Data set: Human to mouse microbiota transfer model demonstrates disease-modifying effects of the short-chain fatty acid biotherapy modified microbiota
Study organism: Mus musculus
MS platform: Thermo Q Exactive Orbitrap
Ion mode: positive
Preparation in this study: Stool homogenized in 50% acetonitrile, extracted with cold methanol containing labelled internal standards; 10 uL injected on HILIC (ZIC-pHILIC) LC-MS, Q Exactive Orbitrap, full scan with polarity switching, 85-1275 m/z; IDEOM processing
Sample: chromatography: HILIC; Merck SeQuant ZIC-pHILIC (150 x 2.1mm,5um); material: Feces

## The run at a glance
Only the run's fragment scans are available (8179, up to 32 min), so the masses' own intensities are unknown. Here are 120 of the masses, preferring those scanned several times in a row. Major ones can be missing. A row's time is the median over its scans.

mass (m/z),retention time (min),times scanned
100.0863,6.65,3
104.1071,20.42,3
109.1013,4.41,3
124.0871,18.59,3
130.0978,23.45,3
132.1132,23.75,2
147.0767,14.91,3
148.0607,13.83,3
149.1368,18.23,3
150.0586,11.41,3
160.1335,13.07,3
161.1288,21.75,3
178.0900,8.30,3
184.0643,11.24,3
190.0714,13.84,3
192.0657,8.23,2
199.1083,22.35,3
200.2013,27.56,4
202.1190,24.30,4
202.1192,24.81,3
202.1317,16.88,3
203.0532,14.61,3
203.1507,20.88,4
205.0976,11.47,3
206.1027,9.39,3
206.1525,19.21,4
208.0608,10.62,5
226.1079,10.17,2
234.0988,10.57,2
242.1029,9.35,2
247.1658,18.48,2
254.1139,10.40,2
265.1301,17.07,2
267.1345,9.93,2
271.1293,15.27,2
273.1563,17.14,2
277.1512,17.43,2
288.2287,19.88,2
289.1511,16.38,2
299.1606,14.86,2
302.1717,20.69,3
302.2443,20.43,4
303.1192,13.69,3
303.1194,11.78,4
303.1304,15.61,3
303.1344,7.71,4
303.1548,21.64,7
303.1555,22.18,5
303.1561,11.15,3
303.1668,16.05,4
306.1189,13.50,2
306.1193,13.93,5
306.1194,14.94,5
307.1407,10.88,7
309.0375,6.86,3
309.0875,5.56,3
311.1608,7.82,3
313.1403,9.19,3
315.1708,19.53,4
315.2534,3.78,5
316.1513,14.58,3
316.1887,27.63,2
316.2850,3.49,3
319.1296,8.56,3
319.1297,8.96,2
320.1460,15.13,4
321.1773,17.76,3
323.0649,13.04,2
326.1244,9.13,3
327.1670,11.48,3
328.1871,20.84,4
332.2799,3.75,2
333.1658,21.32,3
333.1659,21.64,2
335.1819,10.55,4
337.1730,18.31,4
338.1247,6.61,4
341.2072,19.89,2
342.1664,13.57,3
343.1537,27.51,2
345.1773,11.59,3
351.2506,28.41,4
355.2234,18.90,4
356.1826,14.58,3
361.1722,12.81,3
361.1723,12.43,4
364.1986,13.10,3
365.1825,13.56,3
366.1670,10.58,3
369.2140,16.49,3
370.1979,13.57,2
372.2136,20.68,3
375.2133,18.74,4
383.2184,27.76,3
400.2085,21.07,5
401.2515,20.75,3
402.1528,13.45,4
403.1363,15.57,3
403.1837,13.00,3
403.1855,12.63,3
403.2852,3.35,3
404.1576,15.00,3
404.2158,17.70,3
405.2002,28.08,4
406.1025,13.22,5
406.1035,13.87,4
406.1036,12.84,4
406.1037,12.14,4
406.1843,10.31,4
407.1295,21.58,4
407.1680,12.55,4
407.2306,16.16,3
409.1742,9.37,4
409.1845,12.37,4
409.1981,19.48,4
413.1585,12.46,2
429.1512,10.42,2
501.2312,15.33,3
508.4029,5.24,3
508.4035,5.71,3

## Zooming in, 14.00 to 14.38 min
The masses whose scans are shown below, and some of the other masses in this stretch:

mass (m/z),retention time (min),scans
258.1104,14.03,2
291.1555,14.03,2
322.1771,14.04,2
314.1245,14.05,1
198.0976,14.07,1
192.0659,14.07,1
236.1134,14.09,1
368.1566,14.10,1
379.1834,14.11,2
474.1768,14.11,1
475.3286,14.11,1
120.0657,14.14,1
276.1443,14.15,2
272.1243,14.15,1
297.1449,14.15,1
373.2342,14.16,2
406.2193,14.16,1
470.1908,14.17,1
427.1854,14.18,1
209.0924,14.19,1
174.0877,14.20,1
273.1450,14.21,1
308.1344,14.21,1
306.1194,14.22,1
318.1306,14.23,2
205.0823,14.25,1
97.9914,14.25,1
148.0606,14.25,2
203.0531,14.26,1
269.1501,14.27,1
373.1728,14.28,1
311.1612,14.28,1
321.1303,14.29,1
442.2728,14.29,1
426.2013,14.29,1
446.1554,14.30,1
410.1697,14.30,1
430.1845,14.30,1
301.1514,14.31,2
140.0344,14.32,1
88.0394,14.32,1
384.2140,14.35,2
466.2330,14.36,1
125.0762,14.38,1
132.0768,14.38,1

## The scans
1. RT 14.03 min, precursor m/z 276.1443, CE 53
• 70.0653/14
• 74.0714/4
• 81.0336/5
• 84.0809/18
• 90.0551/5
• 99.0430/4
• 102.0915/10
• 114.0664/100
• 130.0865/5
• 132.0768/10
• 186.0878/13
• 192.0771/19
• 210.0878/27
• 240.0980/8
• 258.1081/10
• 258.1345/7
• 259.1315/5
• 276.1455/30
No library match. Formula: undetermined. Low-mass fragments fit 114.0664 C4H8N3O+, 102.0915 C5H12NO+, 84.0809 C5H10N+, 81.0336 C5H5O+, 70.0653 C4H8N+. Possible markers: 84.0809 (lysine or pipecolate immonium). The spectrum may be mixed.

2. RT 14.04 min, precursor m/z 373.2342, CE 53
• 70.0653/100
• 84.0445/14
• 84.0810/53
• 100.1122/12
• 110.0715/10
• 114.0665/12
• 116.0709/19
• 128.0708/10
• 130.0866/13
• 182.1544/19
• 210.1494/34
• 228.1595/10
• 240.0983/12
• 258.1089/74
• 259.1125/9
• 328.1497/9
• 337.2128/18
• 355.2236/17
Likely formula C18H32N2O6 ([M+H]+, ion C18H33N2O6+). The spectrum may be mixed.
Structure candidates for C18H32N2O6 [M+H]+, most likely first:
O=C(O)CCCCC(=O)NCCCCCCNC(=O)CCCCC(=O)O 25%
something else 75%
Peak assignments:
355.2236: C18H31N2O5+
337.2128: C18H29N2O4+
228.1595: C12H22NO3+
210.1494: C12H20NO2+
182.1544: C11H20NO+
130.0866: C6H12NO2+
128.0708: C6H10NO2+
116.0709: C5H10NO2+
100.1122: C6H14N+
84.0810: C5H10N+
84.0445: C4H6NO+
70.0653: C4H8N+

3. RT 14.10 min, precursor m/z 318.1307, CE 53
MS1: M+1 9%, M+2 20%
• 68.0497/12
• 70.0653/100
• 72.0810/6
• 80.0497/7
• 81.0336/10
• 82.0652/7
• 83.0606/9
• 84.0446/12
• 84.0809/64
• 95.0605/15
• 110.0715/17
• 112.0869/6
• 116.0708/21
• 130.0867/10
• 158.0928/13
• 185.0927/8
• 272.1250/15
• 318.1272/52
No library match. Candidate ion formulas, none certain: C12H20N3O7+ 0.81; C13H24N3O2S2+ 0.08. The first would be C12H19N3O7 as [M+H]+. Assuming C12H20N3O7+: fragment formulas: 272.1250 C11H18N3O5+, 185.0927 C8H13N2O3+, 158.0928 C6H12N3O2+, 130.0867 C6H12NO2+, 116.0708 C5H10NO2+, 112.0869 C5H10N3+, 110.0715 C5H8N3+, 95.0605 C5H7N2+, 84.0809 C5H10N+, 84.0446 C4H6NO+, 83.0606 C4H7N2+, 82.0652 C5H8N+, 81.0336 C5H5O+, 80.0497 C5H6N+, 72.0810 C4H10N+, 70.0653 C4H8N+, 68.0497 C4H6N+. Losses from the precursor: CH2O2 to 272.1250.

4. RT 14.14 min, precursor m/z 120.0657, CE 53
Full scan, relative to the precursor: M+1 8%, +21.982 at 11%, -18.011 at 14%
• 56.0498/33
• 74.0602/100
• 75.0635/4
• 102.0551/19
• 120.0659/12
Likely formula C4H9NO3 ([M+H]+, ion C4H10NO3+).
Structure candidates for C4H9NO3 [M+H]+, most likely first:
threonine, CC(O)C(N)C(=O)O 16%
something else 84%
Peak assignments:
120.0659: C4H10NO3+ (precursor)
102.0551: C4H8NO2+
74.0602: C3H8NO+
56.0498: C3H6N+

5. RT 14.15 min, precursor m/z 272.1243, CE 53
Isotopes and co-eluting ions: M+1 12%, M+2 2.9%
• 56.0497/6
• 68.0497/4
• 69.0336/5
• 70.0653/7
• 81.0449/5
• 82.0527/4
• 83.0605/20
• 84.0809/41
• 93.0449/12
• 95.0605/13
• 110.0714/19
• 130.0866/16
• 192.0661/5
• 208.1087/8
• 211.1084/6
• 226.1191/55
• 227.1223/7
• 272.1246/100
Ion formula C11H18N3O5+; adduct and structure open. Likely class: Carboxylic acids and derivatives.
Peak assignments:
272.1246: C11H18N3O5+ (precursor)
226.1191: C10H16N3O3+
211.1084: C10H15N2O3+
208.1087: C10H14N3O2+
192.0661: C10H10NO3+
130.0866: C6H12NO2+
110.0714: C5H8N3+
95.0605: C5H7N2+
93.0449: C5H5N2+
84.0809: C5H10N+
83.0605: C4H7N2+
81.0449: C4H5N2+
70.0653: C4H8N+
69.0336: C4H5O+
68.0497: C4H6N+
56.0497: C3H6N+

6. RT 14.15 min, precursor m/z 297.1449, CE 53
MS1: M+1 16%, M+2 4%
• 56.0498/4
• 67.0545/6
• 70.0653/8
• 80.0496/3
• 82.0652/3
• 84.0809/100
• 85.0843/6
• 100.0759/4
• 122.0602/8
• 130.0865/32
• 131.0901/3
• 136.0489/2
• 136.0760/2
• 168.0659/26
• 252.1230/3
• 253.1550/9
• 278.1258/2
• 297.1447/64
Tentative composition C14H21N2O5+.
Peak assignments:
297.1447: C14H21N2O5+ (precursor)
253.1550: C13H21N2O3+
168.0659: C8H10NO3+
130.0865: C6H12NO2+
122.0602: C7H8NO+
100.0759: C5H10NO+
84.0809: C5H10N+
70.0653: C4H8N+
67.0545: C5H7+
56.0498: C3H6N+

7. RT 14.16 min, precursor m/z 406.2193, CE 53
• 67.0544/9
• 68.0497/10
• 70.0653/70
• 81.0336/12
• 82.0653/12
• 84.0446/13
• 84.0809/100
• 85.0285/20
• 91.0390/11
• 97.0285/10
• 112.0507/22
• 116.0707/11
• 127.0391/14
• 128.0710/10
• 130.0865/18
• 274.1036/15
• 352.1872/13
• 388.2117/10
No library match. Candidate ion formulas, none certain: C17H32N3O8+ 0.82. The first would be C17H31N3O8 as [M+H]+. Assuming C17H32N3O8+: fragment formulas: 352.1872 C17H26N3O5+, 274.1036 C10H16N3O6+, 130.0865 C6H12NO2+, 128.0710 C6H10NO2+, 127.0391 C6H7O3+, 116.0707 C5H10NO2+, 112.0507 C4H6N3O+, 97.0285 C5H5O2+, 91.0390 C3H7O3+, 85.0285 C4H5O2+, 84.0809 C5H10N+, 84.0446 C4H6NO+, 82.0653 C5H8N+, 81.0336 C5H5O+, 70.0653 C4H8N+, 68.0497 C4H6N+, 67.0544 C5H7+. The spectrum may be mixed.

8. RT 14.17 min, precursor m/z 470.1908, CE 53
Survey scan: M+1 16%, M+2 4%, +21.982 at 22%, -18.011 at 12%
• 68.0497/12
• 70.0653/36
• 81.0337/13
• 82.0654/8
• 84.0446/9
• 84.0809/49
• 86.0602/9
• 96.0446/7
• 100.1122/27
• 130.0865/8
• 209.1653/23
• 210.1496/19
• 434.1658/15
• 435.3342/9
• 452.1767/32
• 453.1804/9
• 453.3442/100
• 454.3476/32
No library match. Formula: undetermined. Low-mass fragments fit 130.0865 C6H12NO2+, 100.1122 C6H14N+, 96.0446 C5H6NO+, 86.0602 C4H8NO+, 84.0809 C5H10N+, 84.0446 C4H6NO+, 82.0654 C5H8N+, 81.0337 C5H5O+, 70.0653 C4H8N+, 68.0497 C4H6N+. Possible markers: 84.0809 (lysine or pipecolate immonium), 70.0653 (proline immonium).

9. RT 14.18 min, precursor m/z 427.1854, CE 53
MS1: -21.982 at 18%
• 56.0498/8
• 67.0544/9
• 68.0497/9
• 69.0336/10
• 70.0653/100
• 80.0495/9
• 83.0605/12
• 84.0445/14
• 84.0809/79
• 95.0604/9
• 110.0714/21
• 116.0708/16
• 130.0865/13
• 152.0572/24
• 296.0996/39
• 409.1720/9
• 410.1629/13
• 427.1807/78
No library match. Formula: undetermined. Low-mass fragments fit 130.0865 C6H12NO2+, 116.0708 C5H10NO2+, 110.0714 C5H8N3+, 95.0604 C5H7N2+, 84.0809 C5H10N+, 84.0445 C4H6NO+, 83.0605 C4H7N2+, 80.0495 C5H6N+, 70.0653 C4H8N+, 69.0336 C4H5O+, 68.0497 C4H6N+, 67.0544 C5H7+, 56.0498 C3H6N+. Possible markers: 110.0714 (histidine immonium), 84.0809 (lysine or pipecolate immonium), 70.0653 (proline immonium).

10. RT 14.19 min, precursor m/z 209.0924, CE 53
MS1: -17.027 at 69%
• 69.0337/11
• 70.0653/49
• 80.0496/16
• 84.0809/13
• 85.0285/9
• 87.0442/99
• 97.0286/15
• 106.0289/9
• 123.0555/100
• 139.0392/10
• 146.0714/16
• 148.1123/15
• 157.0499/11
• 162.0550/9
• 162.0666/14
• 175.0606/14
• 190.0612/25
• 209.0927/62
Likely 4-(3-carbamoylpyridin-1-ium-1-yl)butanoic acid, NC(=O)c1ccc[n+](CCCC(=O)O)c1 (C10H13N2O3, [M]+).
Structure candidates for C10H13N2O3 [M]+, most likely first:
4-(3-carbamoylpyridin-1-ium-1-yl)butanoic acid, NC(=O)c1ccc[n+](CCCC(=O)O)c1 79%
something else 21%
Peak assignments:
209.0927: C10H13N2O3+ (precursor)
162.0550: C9H8NO2+
139.0392: C7H7O3+
123.0555: C6H7N2O+
106.0289: C6H4NO+
97.0286: C5H5O2+
87.0442: C4H7O2+
85.0285: C4H5O2+
84.0809: C5H10N+
80.0496: C5H6N+
70.0653: C4H8N+
69.0337: C4H5O+

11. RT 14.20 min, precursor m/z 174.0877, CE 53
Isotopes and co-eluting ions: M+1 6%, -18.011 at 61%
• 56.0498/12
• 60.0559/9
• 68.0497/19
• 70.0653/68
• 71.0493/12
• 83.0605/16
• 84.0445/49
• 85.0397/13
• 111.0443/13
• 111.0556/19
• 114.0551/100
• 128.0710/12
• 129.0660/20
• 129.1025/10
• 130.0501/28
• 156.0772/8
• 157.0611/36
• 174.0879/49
Likely formula C6H11N3O3 ([M+H]+, ion C6H12N3O3+).
Structure candidates for C6H11N3O3 [M+H]+, most likely first:
2-oxoarginine, N=C(N)NCCCC(=O)C(=O)O 15%
something else 85%
Peak assignments:
174.0879: C6H12N3O3+ (precursor)
157.0611: C6H9N2O3+
156.0772: C6H10N3O2+
130.0501: C5H8NO3+
129.0660: C5H9N2O2+
114.0551: C5H8NO2+
111.0556: C5H7N2O+
85.0397: C3H5N2O+
84.0445: C4H6NO+
83.0605: C4H7N2+
71.0493: C4H7O+
70.0653: C4H8N+
68.0497: C4H6N+
56.0498: C3H6N+

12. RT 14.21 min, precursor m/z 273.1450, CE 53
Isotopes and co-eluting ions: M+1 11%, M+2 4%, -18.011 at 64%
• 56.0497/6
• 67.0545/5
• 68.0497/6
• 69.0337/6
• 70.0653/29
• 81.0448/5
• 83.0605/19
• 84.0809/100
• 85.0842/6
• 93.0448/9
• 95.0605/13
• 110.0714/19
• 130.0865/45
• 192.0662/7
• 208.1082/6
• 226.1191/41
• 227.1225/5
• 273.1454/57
Tentative composition C12H21N2O5+.
Peak assignments:
273.1454: C12H21N2O5+ (precursor)
192.0662: C10H10NO3+
130.0865: C6H12NO2+
95.0605: C5H7N2+
93.0448: C5H5N2+
84.0809: C5H10N+
83.0605: C4H7N2+
81.0448: C4H5N2+
70.0653: C4H8N+
69.0337: C4H5O+
68.0497: C4H6N+
67.0545: C5H7+
56.0497: C3H6N+

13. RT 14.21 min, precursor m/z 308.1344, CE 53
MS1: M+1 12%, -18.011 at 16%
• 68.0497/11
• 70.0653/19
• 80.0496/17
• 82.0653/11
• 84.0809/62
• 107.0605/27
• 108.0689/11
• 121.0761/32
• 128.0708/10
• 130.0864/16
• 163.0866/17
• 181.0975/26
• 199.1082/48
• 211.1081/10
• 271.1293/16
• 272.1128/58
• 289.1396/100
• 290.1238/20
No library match. Formula: undetermined. Losses from the precursor: H2O to 290.1238, 2 H2O to 272.1128. Low-mass fragments fit 130.0864 C6H12NO2+, 128.0708 C6H10NO2+, 121.0761 C7H9N2+, 107.0605 C6H7N2+, 84.0809 C5H10N+, 82.0653 C5H8N+, 80.0496 C5H6N+, 70.0653 C4H8N+, 68.0497 C4H6N+. Possible markers: 84.0809 (lysine or pipecolate immonium), 70.0653 (proline immonium).

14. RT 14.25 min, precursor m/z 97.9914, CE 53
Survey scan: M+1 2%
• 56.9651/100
Reads as inorganic or metal-containing ion.

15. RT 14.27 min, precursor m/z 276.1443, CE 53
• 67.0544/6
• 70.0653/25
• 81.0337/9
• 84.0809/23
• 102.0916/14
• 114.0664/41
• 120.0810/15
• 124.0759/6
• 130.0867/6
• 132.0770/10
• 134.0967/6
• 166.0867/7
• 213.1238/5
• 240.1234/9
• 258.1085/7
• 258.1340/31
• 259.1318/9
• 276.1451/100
Tentative composition C12H22NO6+. The spectrum may be mixed.
Peak assignments:
276.1451: C12H22NO6+ (precursor)
258.1340: C12H20NO5+
240.1234: C12H18NO4+
166.0867: C9H12NO2+
134.0967: C9H12N+
130.0867: C6H12NO2+
124.0759: C7H10NO+
120.0810: C8H10N+
102.0916: C5H12NO+
84.0809: C5H10N+
81.0337: C5H5O+
70.0653: C4H8N+
67.0544: C5H7+

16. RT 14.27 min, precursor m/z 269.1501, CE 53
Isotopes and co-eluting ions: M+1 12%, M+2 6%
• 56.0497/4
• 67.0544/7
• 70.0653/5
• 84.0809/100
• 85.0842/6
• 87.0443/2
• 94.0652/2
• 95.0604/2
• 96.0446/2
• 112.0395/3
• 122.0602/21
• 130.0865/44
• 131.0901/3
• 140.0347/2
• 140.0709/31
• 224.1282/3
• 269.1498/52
Likely formula C13H20N2O4 ([M+H]+, ion C13H21N2O4+). Likely class: Carboxylic acids and derivatives.
Peak assignments:
269.1498: C13H21N2O4+ (precursor)
140.0709: C7H10NO2+
130.0865: C6H12NO2+
122.0602: C7H8NO+
84.0809: C5H10N+
70.0653: C4H8N+
67.0544: C5H7+

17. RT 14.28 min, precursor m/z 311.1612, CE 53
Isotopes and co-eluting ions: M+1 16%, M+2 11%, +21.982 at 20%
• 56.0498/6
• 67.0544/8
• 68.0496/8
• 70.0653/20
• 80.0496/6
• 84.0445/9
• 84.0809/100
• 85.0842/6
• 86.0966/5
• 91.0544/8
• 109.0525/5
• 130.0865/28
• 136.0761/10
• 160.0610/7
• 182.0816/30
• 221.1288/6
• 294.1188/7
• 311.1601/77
Tentative composition C15H23N2O5+. This spectrum alone may not be enough to confirm it.
Peak assignments:
311.1601: C15H23N2O5+ (precursor)
221.1288: C12H17N2O2+
182.0816: C9H12NO3+
160.0610: C6H10NO4+
136.0761: C8H10NO+
130.0865: C6H12NO2+
91.0544: C7H7+
86.0966: C5H12N+
84.0809: C5H10N+
84.0445: C4H6NO+
80.0496: C5H6N+
70.0653: C4H8N+
68.0496: C4H6N+
67.0544: C5H7+
56.0498: C3H6N+

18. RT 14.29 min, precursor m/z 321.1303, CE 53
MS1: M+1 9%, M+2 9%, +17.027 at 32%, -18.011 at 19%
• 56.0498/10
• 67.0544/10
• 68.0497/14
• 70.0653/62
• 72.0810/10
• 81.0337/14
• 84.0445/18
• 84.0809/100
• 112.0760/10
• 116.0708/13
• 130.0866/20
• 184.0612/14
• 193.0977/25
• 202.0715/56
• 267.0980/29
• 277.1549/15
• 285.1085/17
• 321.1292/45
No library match. Formula: undetermined. Losses from the precursor: 2 H2O to 285.1085, 3 H2O to 267.0980. Low-mass fragments fit 130.0866 C6H12NO2+, 116.0708 C5H10NO2+, 112.0760 C6H10NO+, 84.0809 C5H10N+, 84.0445 C4H6NO+, 81.0337 C5H5O+, 72.0810 C4H10N+, 70.0653 C4H8N+, 68.0497 C4H6N+, 67.0544 C5H7+, 56.0498 C3H6N+. Possible markers: 84.0809 (lysine or pipecolate immonium), 84.0445 (glutamate or glutamine fragment), 70.0653 (proline immonium).

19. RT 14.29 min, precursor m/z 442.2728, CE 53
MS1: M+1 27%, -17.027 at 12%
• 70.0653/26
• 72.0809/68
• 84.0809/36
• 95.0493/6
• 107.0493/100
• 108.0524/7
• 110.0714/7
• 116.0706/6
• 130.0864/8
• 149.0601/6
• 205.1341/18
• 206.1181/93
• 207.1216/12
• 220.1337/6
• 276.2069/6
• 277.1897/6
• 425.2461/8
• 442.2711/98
Likely formula C25H35N3O4 ([M+H]+, ion C25H36N3O4+).
Structure candidates for C25H35N3O4 [M+H]+, most likely first:
NCCCCN(CCCNC(=O)CCc1ccc(O)cc1)C(=O)CCc1ccc(O)cc1 (in silico) 17%
O=C(CCc1ccc(O)cc1)NCCCCNCCCNC(=O)CCc1ccc(O)cc1 (in silico) 3%
something else 80%
Peak assignments:
442.2711: C25H36N3O4+ (precursor)
276.2069: C16H26N3O+
220.1337: C13H18NO2+
206.1181: C12H16NO2+
205.1341: C12H17N2O+
149.0601: C9H9O2+
130.0864: C6H12NO2+
116.0706: C5H10NO2+
110.0714: C5H8N3+
107.0493: C7H7O+
95.0493: C6H7O+
84.0809: C5H10N+
72.0809: C4H10N+
70.0653: C4H8N+

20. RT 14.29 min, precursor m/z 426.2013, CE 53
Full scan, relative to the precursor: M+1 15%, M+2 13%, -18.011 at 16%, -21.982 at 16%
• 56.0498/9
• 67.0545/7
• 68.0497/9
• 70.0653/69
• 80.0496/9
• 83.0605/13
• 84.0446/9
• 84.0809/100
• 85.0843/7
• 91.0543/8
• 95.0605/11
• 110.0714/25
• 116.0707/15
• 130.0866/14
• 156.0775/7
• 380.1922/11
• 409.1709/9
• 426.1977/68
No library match. Candidate ion formulas, none certain: C21H29N3NaO5+ 0.09. Low-mass fragments fit 156.0775 C6H10N3O2+, 130.0866 C6H12NO2+, 116.0707 C5H10NO2+, 110.0714 C5H8N3+, 95.0605 C5H7N2+, 91.0543 C7H7+, 84.0809 C5H10N+, 84.0446 C4H6NO+, 83.0605 C4H7N2+, 80.0496 C5H6N+, 70.0653 C4H8N+, 68.0497 C4H6N+, 67.0545 C5H7+, 56.0498 C3H6N+. Possible markers: 110.0714 (histidine immonium), 84.0809 (lysine or pipecolate immonium), 70.0653 (proline immonium).

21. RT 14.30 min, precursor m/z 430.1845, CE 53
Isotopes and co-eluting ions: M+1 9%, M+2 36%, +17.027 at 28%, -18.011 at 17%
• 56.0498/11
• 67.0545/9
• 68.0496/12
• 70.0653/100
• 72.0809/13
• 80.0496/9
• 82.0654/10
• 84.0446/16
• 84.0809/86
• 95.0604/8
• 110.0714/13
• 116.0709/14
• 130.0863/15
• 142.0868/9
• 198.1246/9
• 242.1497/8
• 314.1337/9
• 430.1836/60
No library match. Candidate ion formulas, none certain: C17H26F2N7O2S+ 0.86. The first would be C17H25F2N7O2S as [M+H]+. Assuming C17H26F2N7O2S+: assigned ions: 314.1337 C14H21FN3O2S+, 242.1497 C9H22F2N3S+, 198.1246 C9H16N3O2+, 142.0868 C7H12NO2+, 130.0863 C6H12NO2+, 116.0709 C5H10NO2+, 110.0714 C5H8N3+, 95.0604 C5H7N2+, 84.0809 C5H10N+, 84.0446 C4H6NO+, 82.0654 C5H8N+, 80.0496 C5H6N+, 72.0809 C4H10N+, 70.0653 C4H8N+, 68.0496 C4H6N+, 67.0545 C5H7+, 56.0498 C3H6N+.

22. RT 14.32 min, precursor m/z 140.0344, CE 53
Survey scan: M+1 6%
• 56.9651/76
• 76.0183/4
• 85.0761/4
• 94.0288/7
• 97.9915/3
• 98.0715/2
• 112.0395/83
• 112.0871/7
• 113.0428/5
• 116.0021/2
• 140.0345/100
Likely formula C6H5NO3 ([M+H]+, ion C6H6NO3+). Likely class: Pyridines and derivatives.
Structure candidates for C6H5NO3 [M+H]+, most likely first:
5-Hydroxypicolinic acid, O=C(O)c1ccc(O)cn1 41%
(5-hydroxy-2-pyridinyl) formate, O=COc1ccc(O)cn1 5%
5-hydroxy-6-oxo-1H-pyridine-2-carbaldehyde, O=Cc1ccc(O)c(=O)[nH]1 4%
something else 50%
Peak assignments:
140.0345: C6H6NO3+ (precursor)
112.0395: C5H6NO2+
94.0288: C5H4NO+

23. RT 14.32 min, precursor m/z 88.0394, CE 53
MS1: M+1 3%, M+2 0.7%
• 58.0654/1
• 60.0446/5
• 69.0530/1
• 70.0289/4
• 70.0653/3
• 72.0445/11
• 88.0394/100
Ion formula C3H6NO2+; adduct and structure open. May be an in-source fragment.

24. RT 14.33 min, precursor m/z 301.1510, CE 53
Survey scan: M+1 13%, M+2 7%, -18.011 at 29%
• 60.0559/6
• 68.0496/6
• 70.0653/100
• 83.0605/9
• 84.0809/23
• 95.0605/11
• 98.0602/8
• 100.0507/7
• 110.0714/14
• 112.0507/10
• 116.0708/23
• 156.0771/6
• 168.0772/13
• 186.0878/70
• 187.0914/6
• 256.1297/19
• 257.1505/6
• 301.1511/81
Likely formula C12H20N4O5 ([M+H]+, ion C12H21N4O5+). Likely class: Carboxylic acids and derivatives.
Structure candidates for C12H20N4O5 [M+H]+, most likely first:
NC(CCCN=C1NC(=O)C(CC=C(O)CO)N1)C(=O)O (in silico) 11%
something else 89%
Peak assignments:
301.1511: C12H21N4O5+ (precursor)
256.1297: C11H18N3O4+
186.0878: C7H12N3O3+
168.0772: C7H10N3O2+
156.0771: C6H10N3O2+
116.0708: C5H10NO2+
112.0507: C4H6N3O+
110.0714: C5H8N3+
100.0507: C3H6N3O+
98.0602: C5H8NO+
95.0605: C5H7N2+
84.0809: C5H10N+
83.0605: C4H7N2+
70.0653: C4H8N+
68.0496: C4H6N+

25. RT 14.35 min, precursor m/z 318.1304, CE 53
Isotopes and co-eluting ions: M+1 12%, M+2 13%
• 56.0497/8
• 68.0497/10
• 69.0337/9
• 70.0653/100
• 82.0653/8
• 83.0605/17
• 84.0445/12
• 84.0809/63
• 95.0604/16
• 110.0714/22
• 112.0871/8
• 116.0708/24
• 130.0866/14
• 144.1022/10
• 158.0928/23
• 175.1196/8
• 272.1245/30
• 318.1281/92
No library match. Candidate ion formulas, none certain: C12H20N3O7+ 0.86; C13H24N3O2S2+ 0.12. The first would be C12H19N3O7 as [M+H]+. Assuming C12H20N3O7+: fragment formulas: 272.1245 C11H18N3O5+, 158.0928 C6H12N3O2+, 144.1022 C7H14NO2+, 130.0866 C6H12NO2+, 116.0708 C5H10NO2+, 112.0871 C5H10N3+, 110.0714 C5H8N3+, 95.0604 C5H7N2+, 84.0809 C5H10N+, 84.0445 C4H6NO+, 83.0605 C4H7N2+, 82.0653 C5H8N+, 70.0653 C4H8N+, 69.0337 C4H5O+, 68.0497 C4H6N+, 56.0497 C3H6N+. Losses from the precursor: CH2O2 to 272.1245.

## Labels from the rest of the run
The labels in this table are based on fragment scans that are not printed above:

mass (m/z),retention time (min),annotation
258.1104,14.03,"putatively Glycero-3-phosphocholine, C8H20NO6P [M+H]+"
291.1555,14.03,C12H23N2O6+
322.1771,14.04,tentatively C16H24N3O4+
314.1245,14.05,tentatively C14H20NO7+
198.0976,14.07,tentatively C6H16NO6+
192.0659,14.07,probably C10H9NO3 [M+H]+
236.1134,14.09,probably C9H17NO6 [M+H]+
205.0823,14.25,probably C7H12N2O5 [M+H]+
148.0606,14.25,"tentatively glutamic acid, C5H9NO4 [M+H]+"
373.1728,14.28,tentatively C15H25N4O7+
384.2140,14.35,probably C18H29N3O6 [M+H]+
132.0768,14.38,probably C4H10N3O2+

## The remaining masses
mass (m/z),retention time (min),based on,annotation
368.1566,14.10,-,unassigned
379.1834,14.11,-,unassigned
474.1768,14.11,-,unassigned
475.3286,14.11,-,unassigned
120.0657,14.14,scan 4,probably C4H9NO3 [M+H]+
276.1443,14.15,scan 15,tentatively C12H22NO6+ (the spectrum may be mixed)
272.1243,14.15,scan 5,C11H18N3O5+
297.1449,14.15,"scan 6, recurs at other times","tentatively C14H21N2O5+ (perhaps background, or a peak's tail)"
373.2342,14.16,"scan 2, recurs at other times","probably C18H32N2O6 [M+H]+ (the spectrum may be mixed) (perhaps background, or a peak's tail)"
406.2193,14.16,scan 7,unassigned
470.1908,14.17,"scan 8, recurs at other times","unassigned (perhaps background, or a peak's tail)"
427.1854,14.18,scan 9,unassigned
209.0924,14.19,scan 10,"likely 4-(3-carbamoylpyridin-1-ium-1-yl)butanoic acid, C10H13N2O3 [M]+"
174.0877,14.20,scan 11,probably C6H11N3O3 [M+H]+
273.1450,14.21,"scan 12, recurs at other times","tentatively C12H21N2O5+ (perhaps background, or a peak's tail)"
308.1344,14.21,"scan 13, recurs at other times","unassigned (perhaps background, or a peak's tail)"
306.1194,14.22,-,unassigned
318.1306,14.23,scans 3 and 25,unassigned
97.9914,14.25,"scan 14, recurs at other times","probably an inorganic or metal-containing ion (perhaps background, or a peak's tail)"
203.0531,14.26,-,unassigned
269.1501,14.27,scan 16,probably C13H20N2O4 [M+H]+
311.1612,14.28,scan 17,tentatively C15H23N2O5+
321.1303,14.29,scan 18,unassigned
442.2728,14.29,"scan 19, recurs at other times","probably C25H35N3O4 [M+H]+ (perhaps background, or a peak's tail)"
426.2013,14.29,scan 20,unassigned
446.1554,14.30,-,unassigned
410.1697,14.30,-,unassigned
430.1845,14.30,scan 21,unassigned
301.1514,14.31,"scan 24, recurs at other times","probably C12H20N4O5 [M+H]+ (perhaps background, or a peak's tail)"
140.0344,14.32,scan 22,probably C6H5NO3 [M+H]+
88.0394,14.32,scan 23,probably C3H6NO2+
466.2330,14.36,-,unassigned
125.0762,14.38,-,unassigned